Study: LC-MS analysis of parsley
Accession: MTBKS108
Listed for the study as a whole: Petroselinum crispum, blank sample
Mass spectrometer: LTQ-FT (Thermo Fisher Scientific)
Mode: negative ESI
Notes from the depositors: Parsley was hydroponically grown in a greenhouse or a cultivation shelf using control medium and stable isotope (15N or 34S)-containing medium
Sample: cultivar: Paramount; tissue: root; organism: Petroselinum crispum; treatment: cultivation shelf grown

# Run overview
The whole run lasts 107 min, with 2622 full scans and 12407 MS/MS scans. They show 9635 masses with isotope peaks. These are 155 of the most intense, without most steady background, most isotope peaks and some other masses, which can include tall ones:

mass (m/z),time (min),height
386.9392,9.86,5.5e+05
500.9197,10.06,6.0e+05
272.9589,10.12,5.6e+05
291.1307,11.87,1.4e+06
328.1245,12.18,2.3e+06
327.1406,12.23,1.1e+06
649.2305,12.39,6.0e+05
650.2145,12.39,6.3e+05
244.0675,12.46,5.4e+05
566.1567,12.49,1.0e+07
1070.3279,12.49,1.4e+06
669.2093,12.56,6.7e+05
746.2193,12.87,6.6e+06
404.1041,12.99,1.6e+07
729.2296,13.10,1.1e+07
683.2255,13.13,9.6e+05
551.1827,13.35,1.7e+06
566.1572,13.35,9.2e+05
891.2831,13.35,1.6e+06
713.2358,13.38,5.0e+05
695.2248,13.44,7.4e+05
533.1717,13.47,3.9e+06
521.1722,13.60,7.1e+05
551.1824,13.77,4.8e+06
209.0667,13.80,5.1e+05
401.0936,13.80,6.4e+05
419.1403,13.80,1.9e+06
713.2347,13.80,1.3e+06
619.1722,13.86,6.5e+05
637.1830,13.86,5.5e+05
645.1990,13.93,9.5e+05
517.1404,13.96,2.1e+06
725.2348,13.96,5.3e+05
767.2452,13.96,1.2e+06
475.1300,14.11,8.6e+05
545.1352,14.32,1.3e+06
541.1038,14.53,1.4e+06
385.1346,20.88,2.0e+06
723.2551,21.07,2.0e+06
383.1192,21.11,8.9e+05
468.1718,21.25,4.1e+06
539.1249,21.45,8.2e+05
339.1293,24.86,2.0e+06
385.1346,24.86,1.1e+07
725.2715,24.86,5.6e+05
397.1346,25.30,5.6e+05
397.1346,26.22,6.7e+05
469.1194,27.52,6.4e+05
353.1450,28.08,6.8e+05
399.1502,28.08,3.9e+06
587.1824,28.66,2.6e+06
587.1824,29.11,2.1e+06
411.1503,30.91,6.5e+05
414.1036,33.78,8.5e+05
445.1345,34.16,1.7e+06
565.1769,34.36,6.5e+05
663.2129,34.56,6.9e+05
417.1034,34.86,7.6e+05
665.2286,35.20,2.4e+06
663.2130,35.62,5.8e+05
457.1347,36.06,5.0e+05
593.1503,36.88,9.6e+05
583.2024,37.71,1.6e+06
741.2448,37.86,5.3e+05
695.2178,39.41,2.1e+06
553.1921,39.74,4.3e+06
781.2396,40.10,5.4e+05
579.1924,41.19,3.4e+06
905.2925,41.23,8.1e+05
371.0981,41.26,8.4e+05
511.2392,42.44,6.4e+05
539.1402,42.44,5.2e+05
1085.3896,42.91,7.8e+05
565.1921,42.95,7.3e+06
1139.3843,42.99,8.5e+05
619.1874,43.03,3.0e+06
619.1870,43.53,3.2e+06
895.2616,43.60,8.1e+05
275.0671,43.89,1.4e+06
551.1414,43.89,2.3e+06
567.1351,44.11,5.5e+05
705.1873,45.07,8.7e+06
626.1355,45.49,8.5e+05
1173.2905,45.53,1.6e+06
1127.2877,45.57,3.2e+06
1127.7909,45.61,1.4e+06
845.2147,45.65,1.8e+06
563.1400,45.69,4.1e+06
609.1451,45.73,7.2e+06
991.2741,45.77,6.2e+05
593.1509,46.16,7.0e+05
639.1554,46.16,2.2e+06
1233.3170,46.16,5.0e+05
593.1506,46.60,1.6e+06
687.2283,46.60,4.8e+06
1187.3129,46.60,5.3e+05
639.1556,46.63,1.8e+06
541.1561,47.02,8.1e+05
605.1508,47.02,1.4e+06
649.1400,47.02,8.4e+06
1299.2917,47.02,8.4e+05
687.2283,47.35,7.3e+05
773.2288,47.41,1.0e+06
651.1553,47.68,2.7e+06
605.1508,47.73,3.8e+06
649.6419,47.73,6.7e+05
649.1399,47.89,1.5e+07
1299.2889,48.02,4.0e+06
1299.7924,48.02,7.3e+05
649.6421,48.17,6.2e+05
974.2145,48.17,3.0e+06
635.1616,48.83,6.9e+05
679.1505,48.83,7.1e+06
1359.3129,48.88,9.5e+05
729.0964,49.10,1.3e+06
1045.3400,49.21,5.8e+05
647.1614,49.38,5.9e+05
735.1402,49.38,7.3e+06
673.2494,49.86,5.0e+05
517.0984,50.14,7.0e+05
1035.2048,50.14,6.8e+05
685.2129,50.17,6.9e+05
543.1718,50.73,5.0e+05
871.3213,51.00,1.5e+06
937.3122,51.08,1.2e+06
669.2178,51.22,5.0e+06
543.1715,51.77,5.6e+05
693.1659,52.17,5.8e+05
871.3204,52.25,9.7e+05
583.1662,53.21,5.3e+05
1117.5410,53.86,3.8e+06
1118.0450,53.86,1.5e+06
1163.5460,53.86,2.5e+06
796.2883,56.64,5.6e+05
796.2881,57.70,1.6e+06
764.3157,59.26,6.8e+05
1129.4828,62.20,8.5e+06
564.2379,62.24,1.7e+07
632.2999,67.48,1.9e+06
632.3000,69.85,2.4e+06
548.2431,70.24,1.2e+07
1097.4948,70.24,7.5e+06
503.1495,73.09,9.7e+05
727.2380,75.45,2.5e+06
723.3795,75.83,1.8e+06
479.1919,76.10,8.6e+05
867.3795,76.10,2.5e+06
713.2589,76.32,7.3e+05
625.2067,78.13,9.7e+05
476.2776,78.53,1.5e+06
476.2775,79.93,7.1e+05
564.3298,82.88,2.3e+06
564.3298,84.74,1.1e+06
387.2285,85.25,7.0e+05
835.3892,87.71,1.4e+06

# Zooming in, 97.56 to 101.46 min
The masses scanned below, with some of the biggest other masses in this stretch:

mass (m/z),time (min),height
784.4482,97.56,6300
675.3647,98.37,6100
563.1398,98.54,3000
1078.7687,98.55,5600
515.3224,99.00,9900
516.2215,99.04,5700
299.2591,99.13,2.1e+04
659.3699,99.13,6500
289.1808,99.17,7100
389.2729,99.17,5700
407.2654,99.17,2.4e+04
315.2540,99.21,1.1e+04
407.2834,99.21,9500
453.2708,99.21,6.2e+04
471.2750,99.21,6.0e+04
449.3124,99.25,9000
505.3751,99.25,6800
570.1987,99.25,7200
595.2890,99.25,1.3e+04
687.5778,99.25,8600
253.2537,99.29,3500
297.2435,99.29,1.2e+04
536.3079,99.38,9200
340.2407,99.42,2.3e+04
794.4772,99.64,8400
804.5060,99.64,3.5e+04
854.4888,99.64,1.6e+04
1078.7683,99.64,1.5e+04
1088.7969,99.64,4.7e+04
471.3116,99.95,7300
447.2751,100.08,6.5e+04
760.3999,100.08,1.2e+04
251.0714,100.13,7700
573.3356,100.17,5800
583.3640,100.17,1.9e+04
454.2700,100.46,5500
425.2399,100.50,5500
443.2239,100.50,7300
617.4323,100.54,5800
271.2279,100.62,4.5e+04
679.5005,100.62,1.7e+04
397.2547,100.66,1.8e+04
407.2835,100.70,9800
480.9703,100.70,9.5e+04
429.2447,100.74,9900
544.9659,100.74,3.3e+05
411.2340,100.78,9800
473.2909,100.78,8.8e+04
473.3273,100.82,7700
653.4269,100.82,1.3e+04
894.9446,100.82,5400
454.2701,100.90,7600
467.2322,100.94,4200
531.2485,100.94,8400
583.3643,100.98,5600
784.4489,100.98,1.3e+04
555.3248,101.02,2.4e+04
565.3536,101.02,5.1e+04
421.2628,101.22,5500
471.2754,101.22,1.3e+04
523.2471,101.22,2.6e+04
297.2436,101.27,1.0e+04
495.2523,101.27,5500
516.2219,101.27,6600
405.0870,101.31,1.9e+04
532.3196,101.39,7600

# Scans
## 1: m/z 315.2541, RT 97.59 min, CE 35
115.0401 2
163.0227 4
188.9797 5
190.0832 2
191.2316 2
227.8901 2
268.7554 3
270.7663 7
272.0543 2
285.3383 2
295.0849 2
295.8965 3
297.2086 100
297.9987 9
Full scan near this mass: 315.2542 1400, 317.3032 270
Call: Best ion formula, uncertain: C18H35O4-. Much of the strong signal is not assigned to this ion.

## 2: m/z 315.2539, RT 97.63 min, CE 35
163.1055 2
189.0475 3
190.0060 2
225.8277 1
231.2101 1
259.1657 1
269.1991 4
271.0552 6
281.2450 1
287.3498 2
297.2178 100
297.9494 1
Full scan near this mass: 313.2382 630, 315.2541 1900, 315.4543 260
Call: Best ion formula, uncertain: C18H35O4-. Much of the strong signal is not assigned to this ion.

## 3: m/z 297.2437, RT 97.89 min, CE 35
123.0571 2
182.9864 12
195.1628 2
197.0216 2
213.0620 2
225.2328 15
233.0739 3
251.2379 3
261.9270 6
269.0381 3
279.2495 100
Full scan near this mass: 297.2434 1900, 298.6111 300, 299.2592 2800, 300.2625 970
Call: Best ion formula, uncertain: C18H33O3-. Much of the strong signal is not assigned to this ion.

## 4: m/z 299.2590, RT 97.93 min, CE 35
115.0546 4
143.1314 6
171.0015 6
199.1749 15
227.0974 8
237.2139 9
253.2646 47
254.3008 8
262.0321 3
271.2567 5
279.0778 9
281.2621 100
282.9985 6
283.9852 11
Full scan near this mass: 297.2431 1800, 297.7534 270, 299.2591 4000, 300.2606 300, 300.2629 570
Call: Best ion formula, uncertain: C18H35O3-. Much of the strong signal is not assigned to this ion.

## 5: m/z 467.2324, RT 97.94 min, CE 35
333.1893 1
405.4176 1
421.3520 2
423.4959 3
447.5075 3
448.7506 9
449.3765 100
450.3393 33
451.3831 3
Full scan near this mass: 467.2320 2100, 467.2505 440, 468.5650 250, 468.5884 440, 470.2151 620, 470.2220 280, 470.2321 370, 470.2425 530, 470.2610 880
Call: Best ion formula, uncertain: C21H39O9S-. Much of the strong signal is not assigned to this ion.

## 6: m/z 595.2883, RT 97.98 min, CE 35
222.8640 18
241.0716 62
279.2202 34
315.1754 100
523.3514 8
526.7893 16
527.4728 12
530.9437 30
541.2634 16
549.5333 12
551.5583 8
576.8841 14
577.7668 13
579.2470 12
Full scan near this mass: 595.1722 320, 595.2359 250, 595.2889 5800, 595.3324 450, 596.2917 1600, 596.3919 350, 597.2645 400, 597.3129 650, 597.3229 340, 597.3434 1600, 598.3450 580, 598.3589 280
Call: Best ion formula, uncertain: C27H48O12P-.

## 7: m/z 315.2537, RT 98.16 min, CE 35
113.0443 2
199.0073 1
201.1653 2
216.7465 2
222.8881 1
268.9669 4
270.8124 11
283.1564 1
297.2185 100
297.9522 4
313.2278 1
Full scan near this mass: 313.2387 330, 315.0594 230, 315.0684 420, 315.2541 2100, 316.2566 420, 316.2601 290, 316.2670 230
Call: Best ion formula, uncertain: C18H35O4-. Much of the strong signal is not assigned to this ion.

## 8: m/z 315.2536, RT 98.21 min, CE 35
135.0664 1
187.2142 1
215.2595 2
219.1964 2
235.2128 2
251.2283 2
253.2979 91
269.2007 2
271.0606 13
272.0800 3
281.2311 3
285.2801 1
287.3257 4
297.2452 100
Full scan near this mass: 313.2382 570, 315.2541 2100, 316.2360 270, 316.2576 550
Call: C18H35O4-; most likely C18H36O4 as [M-H]-. No structure assigned. Much of the strong signal is not assigned to this ion.

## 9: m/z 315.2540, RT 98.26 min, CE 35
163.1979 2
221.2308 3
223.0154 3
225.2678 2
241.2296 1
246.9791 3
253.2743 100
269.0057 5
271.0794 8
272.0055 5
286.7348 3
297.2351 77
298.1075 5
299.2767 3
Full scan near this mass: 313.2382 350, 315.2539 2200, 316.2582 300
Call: Best ion formula, uncertain: C18H35O4-. Much of the strong signal is not assigned to this ion.

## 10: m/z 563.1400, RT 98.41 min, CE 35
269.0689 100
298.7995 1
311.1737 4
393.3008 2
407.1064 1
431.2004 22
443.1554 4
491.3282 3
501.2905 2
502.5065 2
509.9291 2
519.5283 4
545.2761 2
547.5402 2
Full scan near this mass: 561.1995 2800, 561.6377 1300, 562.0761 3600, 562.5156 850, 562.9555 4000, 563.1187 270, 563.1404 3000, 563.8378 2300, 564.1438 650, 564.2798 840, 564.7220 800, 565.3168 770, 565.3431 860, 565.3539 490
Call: Formula candidates: C18H33N2O14P2-, score 0.28. The spectrum may be mixed.

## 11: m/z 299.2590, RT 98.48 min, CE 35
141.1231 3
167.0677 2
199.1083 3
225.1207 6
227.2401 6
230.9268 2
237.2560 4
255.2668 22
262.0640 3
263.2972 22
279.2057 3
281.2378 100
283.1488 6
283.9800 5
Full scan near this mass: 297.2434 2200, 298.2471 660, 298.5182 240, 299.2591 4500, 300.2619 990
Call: Best ion formula, uncertain: C18H35O3-. Much of the strong signal is not assigned to this ion.

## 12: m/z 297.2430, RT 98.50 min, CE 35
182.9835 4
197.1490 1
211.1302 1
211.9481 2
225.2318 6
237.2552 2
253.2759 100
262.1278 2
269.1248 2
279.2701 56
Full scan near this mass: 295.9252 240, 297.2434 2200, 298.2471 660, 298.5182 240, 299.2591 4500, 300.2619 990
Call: Best ion formula, uncertain: C18H33O3-. Much of the strong signal is not assigned to this ion.

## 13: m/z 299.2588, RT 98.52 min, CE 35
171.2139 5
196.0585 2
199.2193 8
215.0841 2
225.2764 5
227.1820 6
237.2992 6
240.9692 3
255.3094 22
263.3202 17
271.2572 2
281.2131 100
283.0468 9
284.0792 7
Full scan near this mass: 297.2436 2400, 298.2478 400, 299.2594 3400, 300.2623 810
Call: Best ion formula, uncertain: C18H35O3-. Much of the strong signal is not assigned to this ion.

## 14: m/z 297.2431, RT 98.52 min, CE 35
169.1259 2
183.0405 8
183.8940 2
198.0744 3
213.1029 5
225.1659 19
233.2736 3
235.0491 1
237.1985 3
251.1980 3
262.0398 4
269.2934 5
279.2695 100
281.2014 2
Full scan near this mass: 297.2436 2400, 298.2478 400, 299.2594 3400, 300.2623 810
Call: Best ion formula, uncertain: C18H33O3-. This scan alone may not settle the call. Much of the strong signal is not assigned to this ion.

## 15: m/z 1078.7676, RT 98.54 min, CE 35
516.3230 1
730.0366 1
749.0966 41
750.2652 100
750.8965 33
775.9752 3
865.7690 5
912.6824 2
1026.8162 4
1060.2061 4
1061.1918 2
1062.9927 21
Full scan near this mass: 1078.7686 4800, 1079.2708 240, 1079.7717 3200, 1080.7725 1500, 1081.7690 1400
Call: Best ion formula, uncertain: C61H109NO12P-. This scan alone may not settle the call. Much of the strong signal is not assigned to this ion.

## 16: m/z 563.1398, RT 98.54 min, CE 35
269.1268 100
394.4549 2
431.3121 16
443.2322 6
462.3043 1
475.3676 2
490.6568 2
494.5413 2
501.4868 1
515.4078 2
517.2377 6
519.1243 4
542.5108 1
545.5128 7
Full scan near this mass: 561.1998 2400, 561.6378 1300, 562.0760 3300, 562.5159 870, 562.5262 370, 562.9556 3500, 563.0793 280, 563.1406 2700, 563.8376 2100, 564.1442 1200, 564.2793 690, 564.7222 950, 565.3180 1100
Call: The ion is C26H27O14-. This scan alone may not settle the call. The spectrum may be mixed.

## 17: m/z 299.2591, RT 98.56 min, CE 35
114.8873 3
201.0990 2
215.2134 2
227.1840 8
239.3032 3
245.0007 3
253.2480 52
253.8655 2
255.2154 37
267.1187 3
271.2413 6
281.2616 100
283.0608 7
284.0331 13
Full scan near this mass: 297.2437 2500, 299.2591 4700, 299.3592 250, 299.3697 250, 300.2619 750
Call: Best ion formula, uncertain: C18H35O3-. Much of the strong signal is not assigned to this ion.

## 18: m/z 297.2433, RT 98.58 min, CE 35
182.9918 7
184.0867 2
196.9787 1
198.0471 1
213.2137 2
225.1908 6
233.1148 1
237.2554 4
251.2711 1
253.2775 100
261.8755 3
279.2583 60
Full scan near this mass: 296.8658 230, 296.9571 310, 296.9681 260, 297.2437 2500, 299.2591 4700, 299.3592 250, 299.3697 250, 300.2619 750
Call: Best ion formula, uncertain: C18H33O3-. This scan alone may not settle the call. Much of the strong signal is not assigned to this ion.

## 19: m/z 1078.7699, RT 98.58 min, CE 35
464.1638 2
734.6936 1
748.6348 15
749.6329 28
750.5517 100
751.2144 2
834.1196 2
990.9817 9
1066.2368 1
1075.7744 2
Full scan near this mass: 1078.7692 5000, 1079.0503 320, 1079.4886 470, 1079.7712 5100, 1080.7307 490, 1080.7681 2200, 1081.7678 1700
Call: Tentatively the lipid PS 53:5 (C59H106NO10P, [M+CH3COO]-).
Fragment ions: m/z 750.5517 C43H76NO9-

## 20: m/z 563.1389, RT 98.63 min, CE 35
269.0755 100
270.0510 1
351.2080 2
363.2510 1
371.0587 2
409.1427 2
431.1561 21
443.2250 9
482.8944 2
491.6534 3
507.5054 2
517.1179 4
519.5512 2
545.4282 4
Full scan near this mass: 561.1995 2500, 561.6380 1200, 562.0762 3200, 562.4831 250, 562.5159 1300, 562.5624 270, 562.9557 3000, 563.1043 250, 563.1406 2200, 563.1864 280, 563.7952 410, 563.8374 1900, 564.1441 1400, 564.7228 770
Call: The ion is C26H27O14-. This scan alone may not settle the call. Much of the strong signal is not assigned to this ion. The spectrum may be mixed.

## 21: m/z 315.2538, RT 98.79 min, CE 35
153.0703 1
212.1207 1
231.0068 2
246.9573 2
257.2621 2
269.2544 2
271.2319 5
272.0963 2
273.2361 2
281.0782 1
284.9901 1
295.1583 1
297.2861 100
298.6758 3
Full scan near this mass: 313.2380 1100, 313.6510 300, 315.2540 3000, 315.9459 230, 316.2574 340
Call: Best ion formula, uncertain: C18H35O4-. Much of the strong signal is not assigned to this ion.

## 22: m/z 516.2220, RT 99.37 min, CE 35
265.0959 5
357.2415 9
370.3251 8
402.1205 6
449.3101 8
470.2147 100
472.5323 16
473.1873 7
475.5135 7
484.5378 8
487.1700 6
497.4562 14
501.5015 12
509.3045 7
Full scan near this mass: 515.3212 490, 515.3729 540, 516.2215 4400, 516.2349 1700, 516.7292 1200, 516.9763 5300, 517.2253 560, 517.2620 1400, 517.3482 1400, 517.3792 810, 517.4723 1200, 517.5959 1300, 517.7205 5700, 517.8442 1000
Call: No annotation. The spectrum may be mixed.

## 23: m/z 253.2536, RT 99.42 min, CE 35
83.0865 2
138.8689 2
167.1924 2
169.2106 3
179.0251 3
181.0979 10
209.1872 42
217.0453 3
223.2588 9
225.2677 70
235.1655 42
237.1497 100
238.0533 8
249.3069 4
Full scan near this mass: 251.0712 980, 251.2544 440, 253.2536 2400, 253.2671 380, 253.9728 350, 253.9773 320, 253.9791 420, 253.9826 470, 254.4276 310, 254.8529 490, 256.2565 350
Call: Best ion formula, uncertain: C17H33O-. Another ion of the same compound would help confirm this. Much of the strong signal is not assigned to this ion.

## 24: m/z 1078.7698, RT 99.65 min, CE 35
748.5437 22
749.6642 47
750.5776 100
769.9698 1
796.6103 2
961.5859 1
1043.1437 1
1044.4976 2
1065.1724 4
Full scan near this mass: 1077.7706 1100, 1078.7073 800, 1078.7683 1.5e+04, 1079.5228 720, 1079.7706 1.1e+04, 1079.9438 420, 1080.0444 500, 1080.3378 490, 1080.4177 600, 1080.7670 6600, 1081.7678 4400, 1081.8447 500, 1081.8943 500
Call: Tentatively the lipid PS 53:5 (C59H106NO10P, [M+CH3COO]-).
Fragment ions: m/z 749.6642 C47H89O6-; m/z 748.5437 C44H77O7P-•

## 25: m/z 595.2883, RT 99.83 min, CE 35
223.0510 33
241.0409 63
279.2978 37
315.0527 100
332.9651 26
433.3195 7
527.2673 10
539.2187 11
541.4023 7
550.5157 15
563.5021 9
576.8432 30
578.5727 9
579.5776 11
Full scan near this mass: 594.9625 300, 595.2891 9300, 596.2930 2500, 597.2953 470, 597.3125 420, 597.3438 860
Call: Best ion formula, uncertain: C27H48O12P-.

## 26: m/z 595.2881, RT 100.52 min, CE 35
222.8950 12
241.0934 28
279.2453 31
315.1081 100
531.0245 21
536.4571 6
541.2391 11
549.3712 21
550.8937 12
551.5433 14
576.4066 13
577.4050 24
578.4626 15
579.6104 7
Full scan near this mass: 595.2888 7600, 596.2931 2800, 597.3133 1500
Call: Formula candidates: C27H48O12P-, score 0.35.

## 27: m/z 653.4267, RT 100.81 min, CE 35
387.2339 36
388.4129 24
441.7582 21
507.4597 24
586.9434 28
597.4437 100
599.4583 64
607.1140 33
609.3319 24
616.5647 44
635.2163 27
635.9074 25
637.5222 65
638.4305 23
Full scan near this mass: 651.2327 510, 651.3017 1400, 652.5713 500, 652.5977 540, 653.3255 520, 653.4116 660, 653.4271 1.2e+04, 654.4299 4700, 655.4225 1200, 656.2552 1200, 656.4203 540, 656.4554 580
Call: Best ion formula, uncertain: C36H61O10-. This scan alone may not settle the call. Much of the strong signal is not assigned to this ion.

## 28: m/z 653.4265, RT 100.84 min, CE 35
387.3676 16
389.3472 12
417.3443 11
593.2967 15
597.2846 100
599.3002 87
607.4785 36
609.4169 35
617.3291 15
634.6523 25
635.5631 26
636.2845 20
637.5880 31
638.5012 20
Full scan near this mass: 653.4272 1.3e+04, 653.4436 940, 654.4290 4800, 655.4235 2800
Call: Best ion formula, uncertain: C36H61O10-. This scan alone may not settle the call. Much of the strong signal is not assigned to this ion.

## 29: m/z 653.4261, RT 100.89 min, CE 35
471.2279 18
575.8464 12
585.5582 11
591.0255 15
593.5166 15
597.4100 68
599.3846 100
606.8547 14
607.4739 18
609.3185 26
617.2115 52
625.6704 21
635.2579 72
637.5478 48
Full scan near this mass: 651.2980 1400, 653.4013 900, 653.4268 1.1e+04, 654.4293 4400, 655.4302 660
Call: Best ion formula, uncertain: C36H61O10-. This scan alone may not settle the call. Much of the strong signal is not assigned to this ion.

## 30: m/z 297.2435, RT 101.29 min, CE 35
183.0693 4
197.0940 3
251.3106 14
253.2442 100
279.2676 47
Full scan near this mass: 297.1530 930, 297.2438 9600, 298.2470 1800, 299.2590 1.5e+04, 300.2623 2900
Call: Best ion formula, uncertain: C18H33O3-. Much of the strong signal is not assigned to this ion.

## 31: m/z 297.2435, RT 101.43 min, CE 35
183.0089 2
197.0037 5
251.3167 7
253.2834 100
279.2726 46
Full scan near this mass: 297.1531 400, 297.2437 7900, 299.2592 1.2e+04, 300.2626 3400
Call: Best ion formula, uncertain: C18H33O3-. Much of the strong signal is not assigned to this ion.

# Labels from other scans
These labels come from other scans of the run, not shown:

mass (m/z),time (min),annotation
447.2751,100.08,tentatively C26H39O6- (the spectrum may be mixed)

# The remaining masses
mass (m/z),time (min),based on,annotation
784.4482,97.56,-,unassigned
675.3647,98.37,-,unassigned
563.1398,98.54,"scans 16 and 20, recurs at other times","probably C26H27O14- (the spectrum may be mixed) (perhaps background, or a peak's tail)"
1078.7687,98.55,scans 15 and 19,"tentatively PS 53:5, C59H106NO10P [M+CH3COO]-"
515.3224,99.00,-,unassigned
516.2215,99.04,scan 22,unassigned
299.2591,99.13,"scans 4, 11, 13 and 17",tentatively C18H35O3- (the spectrum may be mixed)
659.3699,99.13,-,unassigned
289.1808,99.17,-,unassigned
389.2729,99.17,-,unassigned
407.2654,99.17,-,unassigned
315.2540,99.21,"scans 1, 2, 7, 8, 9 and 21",probably C18H36O4 [M-H]- (the spectrum may be mixed)
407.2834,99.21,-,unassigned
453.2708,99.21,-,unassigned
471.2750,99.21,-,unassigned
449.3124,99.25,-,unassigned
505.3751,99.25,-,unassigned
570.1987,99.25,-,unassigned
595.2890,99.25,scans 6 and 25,tentatively C27H48O12P-
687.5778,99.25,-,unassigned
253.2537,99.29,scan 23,tentatively C17H33O- (the spectrum may be mixed)
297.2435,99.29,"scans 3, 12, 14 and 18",tentatively C18H33O3- (the spectrum may be mixed)
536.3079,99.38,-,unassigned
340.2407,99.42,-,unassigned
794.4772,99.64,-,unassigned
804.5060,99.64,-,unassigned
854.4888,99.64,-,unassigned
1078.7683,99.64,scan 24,"tentatively PS 53:5, C59H106NO10P [M+CH3COO]-"
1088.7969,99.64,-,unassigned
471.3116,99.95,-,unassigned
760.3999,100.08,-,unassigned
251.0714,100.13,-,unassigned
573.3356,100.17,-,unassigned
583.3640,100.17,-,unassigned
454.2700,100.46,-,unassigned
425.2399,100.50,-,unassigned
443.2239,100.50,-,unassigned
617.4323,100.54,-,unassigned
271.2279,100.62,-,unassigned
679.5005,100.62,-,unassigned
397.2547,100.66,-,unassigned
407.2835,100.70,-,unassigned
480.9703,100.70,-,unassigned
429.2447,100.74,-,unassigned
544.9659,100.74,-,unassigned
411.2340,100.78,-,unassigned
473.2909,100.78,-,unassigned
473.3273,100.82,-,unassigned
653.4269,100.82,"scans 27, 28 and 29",tentatively C36H61O10- (the spectrum may be mixed)
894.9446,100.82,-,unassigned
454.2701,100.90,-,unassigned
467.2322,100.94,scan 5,tentatively C21H39O9S- (the spectrum may be mixed)
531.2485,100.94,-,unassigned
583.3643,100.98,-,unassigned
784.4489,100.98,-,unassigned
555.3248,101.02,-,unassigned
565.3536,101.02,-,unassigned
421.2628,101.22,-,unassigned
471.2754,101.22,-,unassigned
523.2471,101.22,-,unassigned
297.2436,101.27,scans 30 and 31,tentatively C18H33O3- (the spectrum may be mixed)
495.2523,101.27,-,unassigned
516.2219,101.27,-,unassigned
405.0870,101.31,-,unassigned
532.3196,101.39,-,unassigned